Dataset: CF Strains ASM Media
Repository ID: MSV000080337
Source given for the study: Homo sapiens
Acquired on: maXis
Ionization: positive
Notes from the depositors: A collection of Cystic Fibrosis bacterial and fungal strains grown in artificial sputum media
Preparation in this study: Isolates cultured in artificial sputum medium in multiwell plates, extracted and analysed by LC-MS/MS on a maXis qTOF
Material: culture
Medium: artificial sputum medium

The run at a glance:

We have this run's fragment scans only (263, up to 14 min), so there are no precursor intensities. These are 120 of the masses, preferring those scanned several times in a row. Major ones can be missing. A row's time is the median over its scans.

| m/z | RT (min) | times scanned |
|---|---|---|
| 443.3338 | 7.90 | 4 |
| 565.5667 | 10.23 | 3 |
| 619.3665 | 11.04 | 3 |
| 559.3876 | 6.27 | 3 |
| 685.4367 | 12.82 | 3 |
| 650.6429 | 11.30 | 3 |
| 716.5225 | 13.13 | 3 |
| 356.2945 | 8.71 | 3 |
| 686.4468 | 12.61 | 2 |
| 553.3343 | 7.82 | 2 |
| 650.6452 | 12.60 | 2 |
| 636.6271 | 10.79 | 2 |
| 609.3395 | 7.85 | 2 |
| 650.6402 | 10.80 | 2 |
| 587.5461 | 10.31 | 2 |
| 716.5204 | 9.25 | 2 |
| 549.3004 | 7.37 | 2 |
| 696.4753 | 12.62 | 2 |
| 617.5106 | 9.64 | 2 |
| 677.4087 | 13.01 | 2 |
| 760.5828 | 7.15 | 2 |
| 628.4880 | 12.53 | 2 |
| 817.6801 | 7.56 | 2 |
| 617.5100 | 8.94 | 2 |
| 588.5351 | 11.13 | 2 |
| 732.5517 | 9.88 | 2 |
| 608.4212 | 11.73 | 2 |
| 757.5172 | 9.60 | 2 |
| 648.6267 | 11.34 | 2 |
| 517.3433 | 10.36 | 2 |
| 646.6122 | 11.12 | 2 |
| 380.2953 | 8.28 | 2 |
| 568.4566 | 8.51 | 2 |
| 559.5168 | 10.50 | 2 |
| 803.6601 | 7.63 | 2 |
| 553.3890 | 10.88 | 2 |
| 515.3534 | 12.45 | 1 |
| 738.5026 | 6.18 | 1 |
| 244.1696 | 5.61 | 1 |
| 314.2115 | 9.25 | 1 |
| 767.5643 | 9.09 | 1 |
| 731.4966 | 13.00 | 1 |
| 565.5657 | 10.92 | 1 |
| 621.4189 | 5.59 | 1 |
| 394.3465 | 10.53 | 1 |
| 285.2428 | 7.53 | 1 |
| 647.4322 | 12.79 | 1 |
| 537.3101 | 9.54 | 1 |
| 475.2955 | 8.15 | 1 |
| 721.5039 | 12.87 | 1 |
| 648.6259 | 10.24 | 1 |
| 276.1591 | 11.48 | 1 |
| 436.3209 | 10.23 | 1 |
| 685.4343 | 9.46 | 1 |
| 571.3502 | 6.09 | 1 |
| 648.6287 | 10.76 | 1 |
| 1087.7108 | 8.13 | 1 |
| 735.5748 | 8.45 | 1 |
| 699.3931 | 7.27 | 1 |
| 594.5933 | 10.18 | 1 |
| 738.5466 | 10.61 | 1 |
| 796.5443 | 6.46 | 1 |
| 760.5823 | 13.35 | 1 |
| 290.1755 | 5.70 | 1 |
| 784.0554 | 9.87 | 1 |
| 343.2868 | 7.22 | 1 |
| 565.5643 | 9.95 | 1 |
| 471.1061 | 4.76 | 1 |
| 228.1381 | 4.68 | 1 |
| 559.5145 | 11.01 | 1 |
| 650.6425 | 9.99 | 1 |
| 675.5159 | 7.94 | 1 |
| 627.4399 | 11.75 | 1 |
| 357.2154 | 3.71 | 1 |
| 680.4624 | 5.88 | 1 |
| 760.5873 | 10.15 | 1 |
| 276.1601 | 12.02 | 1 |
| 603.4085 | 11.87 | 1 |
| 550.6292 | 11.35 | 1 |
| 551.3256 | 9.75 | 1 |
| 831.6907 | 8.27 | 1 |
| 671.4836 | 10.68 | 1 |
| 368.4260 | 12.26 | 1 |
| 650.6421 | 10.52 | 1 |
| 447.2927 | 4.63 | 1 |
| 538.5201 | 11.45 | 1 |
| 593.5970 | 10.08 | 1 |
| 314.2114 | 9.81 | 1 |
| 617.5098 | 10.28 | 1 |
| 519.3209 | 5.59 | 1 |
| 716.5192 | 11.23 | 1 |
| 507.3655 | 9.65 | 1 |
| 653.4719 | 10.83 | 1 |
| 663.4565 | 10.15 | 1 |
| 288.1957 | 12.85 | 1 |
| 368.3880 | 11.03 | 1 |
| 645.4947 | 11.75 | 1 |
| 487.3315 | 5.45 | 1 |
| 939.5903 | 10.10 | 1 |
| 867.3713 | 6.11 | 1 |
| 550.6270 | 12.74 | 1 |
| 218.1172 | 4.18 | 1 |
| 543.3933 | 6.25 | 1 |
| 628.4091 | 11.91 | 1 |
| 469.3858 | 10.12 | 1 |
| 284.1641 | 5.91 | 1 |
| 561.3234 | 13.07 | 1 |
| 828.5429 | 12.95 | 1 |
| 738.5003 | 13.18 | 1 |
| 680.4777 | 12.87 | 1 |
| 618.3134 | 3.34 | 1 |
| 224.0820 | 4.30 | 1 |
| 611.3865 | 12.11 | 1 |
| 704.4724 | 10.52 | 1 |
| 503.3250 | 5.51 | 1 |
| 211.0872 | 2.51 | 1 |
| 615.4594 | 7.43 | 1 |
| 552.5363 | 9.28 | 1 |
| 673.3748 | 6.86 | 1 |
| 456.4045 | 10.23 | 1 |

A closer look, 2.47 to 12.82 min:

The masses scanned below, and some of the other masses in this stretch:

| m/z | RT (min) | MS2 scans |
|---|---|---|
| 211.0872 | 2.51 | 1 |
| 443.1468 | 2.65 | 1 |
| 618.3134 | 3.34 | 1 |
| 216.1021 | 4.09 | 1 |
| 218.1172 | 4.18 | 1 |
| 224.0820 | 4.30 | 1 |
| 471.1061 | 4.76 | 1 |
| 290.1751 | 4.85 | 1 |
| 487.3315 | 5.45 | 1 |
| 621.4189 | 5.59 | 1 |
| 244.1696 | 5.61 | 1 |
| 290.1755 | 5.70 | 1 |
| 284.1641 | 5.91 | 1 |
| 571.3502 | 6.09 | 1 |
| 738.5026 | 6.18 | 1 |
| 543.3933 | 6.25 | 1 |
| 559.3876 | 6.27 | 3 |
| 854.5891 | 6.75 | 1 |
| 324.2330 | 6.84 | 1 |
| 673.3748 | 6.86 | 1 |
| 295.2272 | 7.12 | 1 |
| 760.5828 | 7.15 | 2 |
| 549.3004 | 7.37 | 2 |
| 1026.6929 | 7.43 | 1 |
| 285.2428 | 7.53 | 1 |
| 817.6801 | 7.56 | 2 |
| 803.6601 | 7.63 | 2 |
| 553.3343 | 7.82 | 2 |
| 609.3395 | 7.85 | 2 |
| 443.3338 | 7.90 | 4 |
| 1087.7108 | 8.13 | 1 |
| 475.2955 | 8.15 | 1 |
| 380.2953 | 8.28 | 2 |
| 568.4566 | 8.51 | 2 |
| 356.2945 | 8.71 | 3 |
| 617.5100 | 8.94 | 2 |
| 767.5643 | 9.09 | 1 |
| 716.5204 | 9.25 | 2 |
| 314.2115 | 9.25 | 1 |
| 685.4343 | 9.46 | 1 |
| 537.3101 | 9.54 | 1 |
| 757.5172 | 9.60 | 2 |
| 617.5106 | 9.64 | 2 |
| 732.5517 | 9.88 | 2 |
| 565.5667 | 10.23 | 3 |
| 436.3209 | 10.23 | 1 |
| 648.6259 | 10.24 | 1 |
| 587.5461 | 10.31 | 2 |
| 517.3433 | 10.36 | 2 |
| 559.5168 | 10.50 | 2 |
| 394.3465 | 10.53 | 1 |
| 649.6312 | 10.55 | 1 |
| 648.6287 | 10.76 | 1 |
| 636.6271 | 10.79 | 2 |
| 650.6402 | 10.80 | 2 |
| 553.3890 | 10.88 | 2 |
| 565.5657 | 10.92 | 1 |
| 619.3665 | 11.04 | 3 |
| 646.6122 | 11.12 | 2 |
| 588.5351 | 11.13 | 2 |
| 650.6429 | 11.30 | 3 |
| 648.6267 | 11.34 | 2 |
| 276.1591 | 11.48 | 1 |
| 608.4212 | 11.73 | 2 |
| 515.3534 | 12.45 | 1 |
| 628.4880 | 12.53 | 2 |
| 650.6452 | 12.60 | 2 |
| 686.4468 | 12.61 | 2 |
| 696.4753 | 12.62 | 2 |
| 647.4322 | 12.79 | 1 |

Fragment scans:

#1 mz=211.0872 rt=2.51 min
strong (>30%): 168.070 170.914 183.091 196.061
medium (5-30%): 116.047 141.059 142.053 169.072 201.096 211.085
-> Likely formula C13H10N2O ([M+H]+, ion C13H11N2O+). Some main peaks are unassigned, so the spectrum may be mixed.

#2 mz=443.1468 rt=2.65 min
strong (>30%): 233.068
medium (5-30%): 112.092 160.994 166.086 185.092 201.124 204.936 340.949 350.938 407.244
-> Tentative composition C26H20N4NaO2+. This ion alone may not settle the call.

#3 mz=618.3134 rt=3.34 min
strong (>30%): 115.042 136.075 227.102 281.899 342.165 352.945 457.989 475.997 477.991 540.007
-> No confident formula. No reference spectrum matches.

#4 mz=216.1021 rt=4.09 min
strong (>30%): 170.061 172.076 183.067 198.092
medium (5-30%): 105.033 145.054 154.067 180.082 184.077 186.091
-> Likely formula C13H13NO2 ([M+H]+, ion C13H14NO2+). (p = 0.82).
Chance of each structure for C13H13NO2 [M+H]+: 0.08 1,2,3,4-tetrahydrobenzo[h]quinoline-3,7-diol, Oc1cccc2c3c(ccc12)CC(O)CN3 | 0.06 2-(2,5-dimethylpyrrol-1-yl)benzoic acid, Cc1ccc(C)n1-c1ccccc1C(=O)O | 0.86 not listed
Peaks: 105.033 C7H5O+ | 170.061 C11H8NO+ | 172.076 C11H10NO+ | 180.082 C13H10N+ | 184.077 C12H10NO+ | 186.091 C12H12NO+ | 198.092 C13H12NO+

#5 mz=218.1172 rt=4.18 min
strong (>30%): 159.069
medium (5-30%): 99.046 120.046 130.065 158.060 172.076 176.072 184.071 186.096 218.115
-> Likely formula C13H15NO2 ([M+H]+, ion C13H16NO2+). (p = 0.81).
Peaks: 130.065 C9H8N+ | 158.060 C10H8NO+ | 172.076 C11H10NO+ | 176.072 C10H10NO2+

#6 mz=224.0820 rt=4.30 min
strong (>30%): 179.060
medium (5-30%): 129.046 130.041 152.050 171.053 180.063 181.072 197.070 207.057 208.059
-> [M+H]+ of C13H9N3O; a weak lead is phenazine-1-carboxamide, NC(=O)c1cccc2nc3ccccc3nc12 or something close to it. (p = 0.57). Class: Diazanaphthalenes.
Chance of each structure for C13H9N3O [M+H]+: 0.43 phenazine-1-carboxamide, NC(=O)c1cccc2nc3ccccc3nc12 | 0.57 not listed
Peaks: 129.046 C8H5N2+ | 130.041 C7H4N3+ | 152.050 C11H6N+ | 179.060 C12H7N2+ | 197.070 C12H9N2O+ | 207.057 C13H7N2O+

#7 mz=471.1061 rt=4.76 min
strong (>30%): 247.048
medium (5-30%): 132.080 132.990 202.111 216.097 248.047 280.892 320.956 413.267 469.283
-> Composition C26H16N4NaO4+; not identified further. A better scan would help confirm this. (p = 0.96)

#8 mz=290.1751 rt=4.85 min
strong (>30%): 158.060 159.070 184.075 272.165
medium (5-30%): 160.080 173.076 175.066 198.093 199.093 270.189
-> Losses from the precursor: H2O to 272.165. No confident formula. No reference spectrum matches.

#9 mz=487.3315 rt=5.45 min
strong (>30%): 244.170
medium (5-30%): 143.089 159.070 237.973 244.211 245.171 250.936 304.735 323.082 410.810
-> Composition C32H43N2O2+; not identified further. A better scan would help confirm this. (p = 0.96).
Peaks: 244.170 C16H22NO+

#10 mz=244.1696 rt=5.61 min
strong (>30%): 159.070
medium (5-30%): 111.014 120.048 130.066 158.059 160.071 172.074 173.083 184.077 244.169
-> Composition C16H22NO+; not identified further. A better scan would help confirm this. Some main peaks are unassigned, so the spectrum may be mixed.

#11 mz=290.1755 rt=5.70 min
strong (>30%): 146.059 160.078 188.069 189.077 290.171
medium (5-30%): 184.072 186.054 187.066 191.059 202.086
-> Tentative composition C17H24NO3+. Some main peaks are unassigned, so the spectrum may be mixed.

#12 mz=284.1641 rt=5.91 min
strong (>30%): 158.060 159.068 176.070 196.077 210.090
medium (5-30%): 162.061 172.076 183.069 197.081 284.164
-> Likely formula C18H21NO2 ([M+H]+, ion C18H22NO2+). (p = 0.83).
Chance of each structure for C18H21NO2 [M+H]+: 0.16 CCCCCC=CC=Cc1cc(=O)c2ccccc2n1O (in silico) | 0.84 not listed
Peaks: 158.060 C10H8NO+ | 172.076 C11H10NO+ | 176.070 C10H10NO2+ | 196.077 C13H10NO+ | 210.090 C14H12NO+ | 284.164 C18H22NO2+ precursor

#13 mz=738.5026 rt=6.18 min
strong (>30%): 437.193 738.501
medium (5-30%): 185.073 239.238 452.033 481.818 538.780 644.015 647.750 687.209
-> Tentative composition C41H73NO8P+. A better scan would help confirm this.

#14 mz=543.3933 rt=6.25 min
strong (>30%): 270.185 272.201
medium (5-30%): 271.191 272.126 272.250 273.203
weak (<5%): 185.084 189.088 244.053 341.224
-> Tentative composition C36H51N2O2+. (p = 0.82).
Peaks: 270.185 C18H24NO+ | 272.201 C18H26NO+

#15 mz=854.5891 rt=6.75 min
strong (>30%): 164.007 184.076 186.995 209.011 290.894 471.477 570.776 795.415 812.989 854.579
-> Tentative composition C45H86NNaO10P+. This ion alone may not settle the call.

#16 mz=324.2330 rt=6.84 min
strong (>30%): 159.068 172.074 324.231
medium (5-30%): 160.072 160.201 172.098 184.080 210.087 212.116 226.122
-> Tentative composition C22H30NO+.

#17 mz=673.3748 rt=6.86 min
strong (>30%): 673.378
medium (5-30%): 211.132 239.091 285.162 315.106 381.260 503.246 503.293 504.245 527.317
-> Tentative composition C32H58NaO13+. (p = 0.57).
Chance of each structure for C32H58O13 [M+Na]+: 0.38 Rha-Rha-C10-C10, CCCCCCCC(CC(=O)O)OC(=O)CC(CCCCCCC)OC1OC(C)C(O)C(O)C1OC1OC(C)C(O)C(O)C1O | 0.05 CCCCCCCC(CC(=O)O)OC(=O)CC(CCCCCCC)OC1OC(C)C(O)C(OC2OC(C)C(O)C(O)C2O)C1O | 0.57 not listed
Peaks: 381.260 C20H38NaO5+ | 527.317 C26H48NaO9+ | 673.378 C32H58NaO13+ precursor

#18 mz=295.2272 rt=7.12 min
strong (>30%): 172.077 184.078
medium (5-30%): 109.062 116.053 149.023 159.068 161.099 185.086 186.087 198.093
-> No confident formula. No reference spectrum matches.

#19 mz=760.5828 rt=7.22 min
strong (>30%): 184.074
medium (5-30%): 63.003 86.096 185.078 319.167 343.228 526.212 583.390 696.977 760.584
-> Likely the lipid PC 34:1 (C42H82NO8P, [M+H]+). (p = 0.74).
Peaks: 86.096 C5H12N+ | 184.074 C5H15NO4P+ | 343.228 C22H31O3+ | 760.584 C42H83NO8P+ precursor

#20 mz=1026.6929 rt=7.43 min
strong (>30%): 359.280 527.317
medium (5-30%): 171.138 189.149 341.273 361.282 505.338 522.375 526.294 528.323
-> Tentative composition C52H100NO18+. This ion alone may not settle the call.

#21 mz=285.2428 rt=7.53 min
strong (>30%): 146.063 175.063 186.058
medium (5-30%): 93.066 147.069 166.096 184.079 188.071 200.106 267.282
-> Tentative composition C17H33O3+. Some main peaks are unassigned, so the spectrum may be mixed.

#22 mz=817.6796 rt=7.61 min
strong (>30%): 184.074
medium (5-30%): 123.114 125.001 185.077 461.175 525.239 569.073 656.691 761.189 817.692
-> Tentative composition C46H94N2O7P+. (p = 0.64).
Peaks: 125.001 C2H6O4P+

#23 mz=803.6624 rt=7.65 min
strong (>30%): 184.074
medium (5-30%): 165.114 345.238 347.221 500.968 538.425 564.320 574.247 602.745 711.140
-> Tentatively the lipid SM 40:0;O4 (C45H93N2O8P, [M+H-H2O]+). (p = 0.57).
Peaks: 184.074 C5H15NO4P+ | 347.221 C21H31O4+ | 538.425 C28H61NO6P+

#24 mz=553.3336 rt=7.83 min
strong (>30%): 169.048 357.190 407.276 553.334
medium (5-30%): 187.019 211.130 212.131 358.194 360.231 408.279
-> Composition C28H50NaO9+; not identified further. A better scan would help confirm this.

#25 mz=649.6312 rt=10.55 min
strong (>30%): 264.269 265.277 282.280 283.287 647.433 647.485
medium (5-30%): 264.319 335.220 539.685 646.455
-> Tentative composition C42H82NO3+. The selected precursor is its M+1 isotope peak.

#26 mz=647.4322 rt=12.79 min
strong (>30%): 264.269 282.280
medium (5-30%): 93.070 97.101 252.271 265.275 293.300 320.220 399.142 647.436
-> By mass alone: 97.101 C7H13+, 93.070 C7H9+. No confident formula. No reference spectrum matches.

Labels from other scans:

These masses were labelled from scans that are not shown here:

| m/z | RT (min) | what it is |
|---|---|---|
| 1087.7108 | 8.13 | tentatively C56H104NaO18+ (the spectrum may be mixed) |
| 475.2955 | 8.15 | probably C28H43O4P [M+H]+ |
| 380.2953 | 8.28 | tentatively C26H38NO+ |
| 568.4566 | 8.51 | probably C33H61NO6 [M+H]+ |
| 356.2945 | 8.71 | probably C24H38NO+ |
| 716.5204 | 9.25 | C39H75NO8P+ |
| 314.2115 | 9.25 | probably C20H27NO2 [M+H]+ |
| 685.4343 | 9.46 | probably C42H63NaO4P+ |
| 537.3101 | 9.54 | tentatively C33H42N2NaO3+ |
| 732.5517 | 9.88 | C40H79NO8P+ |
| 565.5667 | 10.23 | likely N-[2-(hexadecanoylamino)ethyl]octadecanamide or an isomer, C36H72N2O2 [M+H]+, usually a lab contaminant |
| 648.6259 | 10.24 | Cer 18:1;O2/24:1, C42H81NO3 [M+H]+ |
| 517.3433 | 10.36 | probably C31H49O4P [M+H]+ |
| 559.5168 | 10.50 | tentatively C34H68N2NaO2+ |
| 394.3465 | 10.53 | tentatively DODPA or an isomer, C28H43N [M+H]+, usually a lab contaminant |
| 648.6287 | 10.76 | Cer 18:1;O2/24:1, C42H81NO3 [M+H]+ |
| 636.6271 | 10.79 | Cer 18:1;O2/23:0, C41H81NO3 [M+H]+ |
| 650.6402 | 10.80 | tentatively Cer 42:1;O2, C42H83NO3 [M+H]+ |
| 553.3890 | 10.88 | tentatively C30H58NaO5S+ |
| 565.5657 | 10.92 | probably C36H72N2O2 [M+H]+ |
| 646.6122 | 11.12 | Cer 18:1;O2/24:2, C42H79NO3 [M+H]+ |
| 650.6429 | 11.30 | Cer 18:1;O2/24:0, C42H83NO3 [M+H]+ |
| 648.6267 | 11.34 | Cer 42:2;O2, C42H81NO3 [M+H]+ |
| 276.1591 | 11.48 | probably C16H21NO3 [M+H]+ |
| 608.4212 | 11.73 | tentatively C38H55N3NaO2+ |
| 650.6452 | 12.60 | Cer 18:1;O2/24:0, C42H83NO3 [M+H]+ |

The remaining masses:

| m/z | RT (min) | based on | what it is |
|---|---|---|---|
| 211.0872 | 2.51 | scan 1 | probably C13H10N2O [M+H]+ (the spectrum may be mixed) |
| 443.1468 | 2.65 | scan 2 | tentatively C26H20N4NaO2+ |
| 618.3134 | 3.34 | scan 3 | unknown |
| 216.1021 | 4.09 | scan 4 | probably C13H13NO2 [M+H]+ |
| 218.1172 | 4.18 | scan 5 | probably C13H15NO2 [M+H]+ |
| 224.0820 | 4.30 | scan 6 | tentatively phenazine-1-carboxamide or an isomer, C13H9N3O [M+H]+ |
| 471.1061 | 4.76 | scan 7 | probably C26H16N4NaO4+ |
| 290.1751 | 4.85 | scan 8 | unknown |
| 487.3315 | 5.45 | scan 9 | probably C32H43N2O2+ |
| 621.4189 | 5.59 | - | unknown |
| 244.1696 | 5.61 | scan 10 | probably C16H22NO+ (the spectrum may be mixed) |
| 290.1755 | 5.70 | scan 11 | tentatively C17H24NO3+ (the spectrum may be mixed) |
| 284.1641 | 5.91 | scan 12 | probably C18H21NO2 [M+H]+ |
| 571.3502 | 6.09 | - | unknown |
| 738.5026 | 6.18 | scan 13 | tentatively C41H73NO8P+ |
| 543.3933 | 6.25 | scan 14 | tentatively C36H51N2O2+ |
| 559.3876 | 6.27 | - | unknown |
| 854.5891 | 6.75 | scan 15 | tentatively C45H86NNaO10P+ |
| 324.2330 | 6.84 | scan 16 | tentatively C22H30NO+ |
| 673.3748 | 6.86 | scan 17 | tentatively C32H58NaO13+ |
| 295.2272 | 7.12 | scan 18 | unknown |
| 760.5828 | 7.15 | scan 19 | likely PC 34:1, C42H82NO8P [M+H]+ |
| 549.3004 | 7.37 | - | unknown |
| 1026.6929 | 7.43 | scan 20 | tentatively C52H100NO18+ |
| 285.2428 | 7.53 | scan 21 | tentatively C17H33O3+ (the spectrum may be mixed) |
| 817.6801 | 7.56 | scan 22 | tentatively C46H94N2O7P+ |
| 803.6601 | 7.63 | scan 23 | tentatively SM 40:0;O4, C45H93N2O8P [M+H-H2O]+ |
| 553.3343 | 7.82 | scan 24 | probably C28H50NaO9+ |
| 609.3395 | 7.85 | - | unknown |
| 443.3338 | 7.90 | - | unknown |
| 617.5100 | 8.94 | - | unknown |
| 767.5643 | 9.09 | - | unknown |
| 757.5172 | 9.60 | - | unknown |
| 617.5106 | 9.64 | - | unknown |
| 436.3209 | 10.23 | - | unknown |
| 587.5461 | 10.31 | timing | probably [M+Na]+ of the molecule that gives 565.5667 (likely N-[2-(hexadecanoylamino)ethyl]octadecanamide or an isomer), usually a lab contaminant |
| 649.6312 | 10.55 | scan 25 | perhaps an isotope peak of C42H82NO3+ |
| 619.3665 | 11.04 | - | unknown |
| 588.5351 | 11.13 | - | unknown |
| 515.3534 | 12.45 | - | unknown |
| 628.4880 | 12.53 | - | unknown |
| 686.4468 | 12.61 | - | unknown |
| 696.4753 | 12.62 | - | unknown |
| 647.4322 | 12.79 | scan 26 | unknown |

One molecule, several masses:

- At 10.23 min, 2 masses probably come from one molecule, likely N-[2-(hexadecanoylamino)ethyl]octadecanamide or an isomer (C36H72N2O2), usually a lab contaminant: 565.5667 [M+H]+ and 587.5461 [M+Na]+.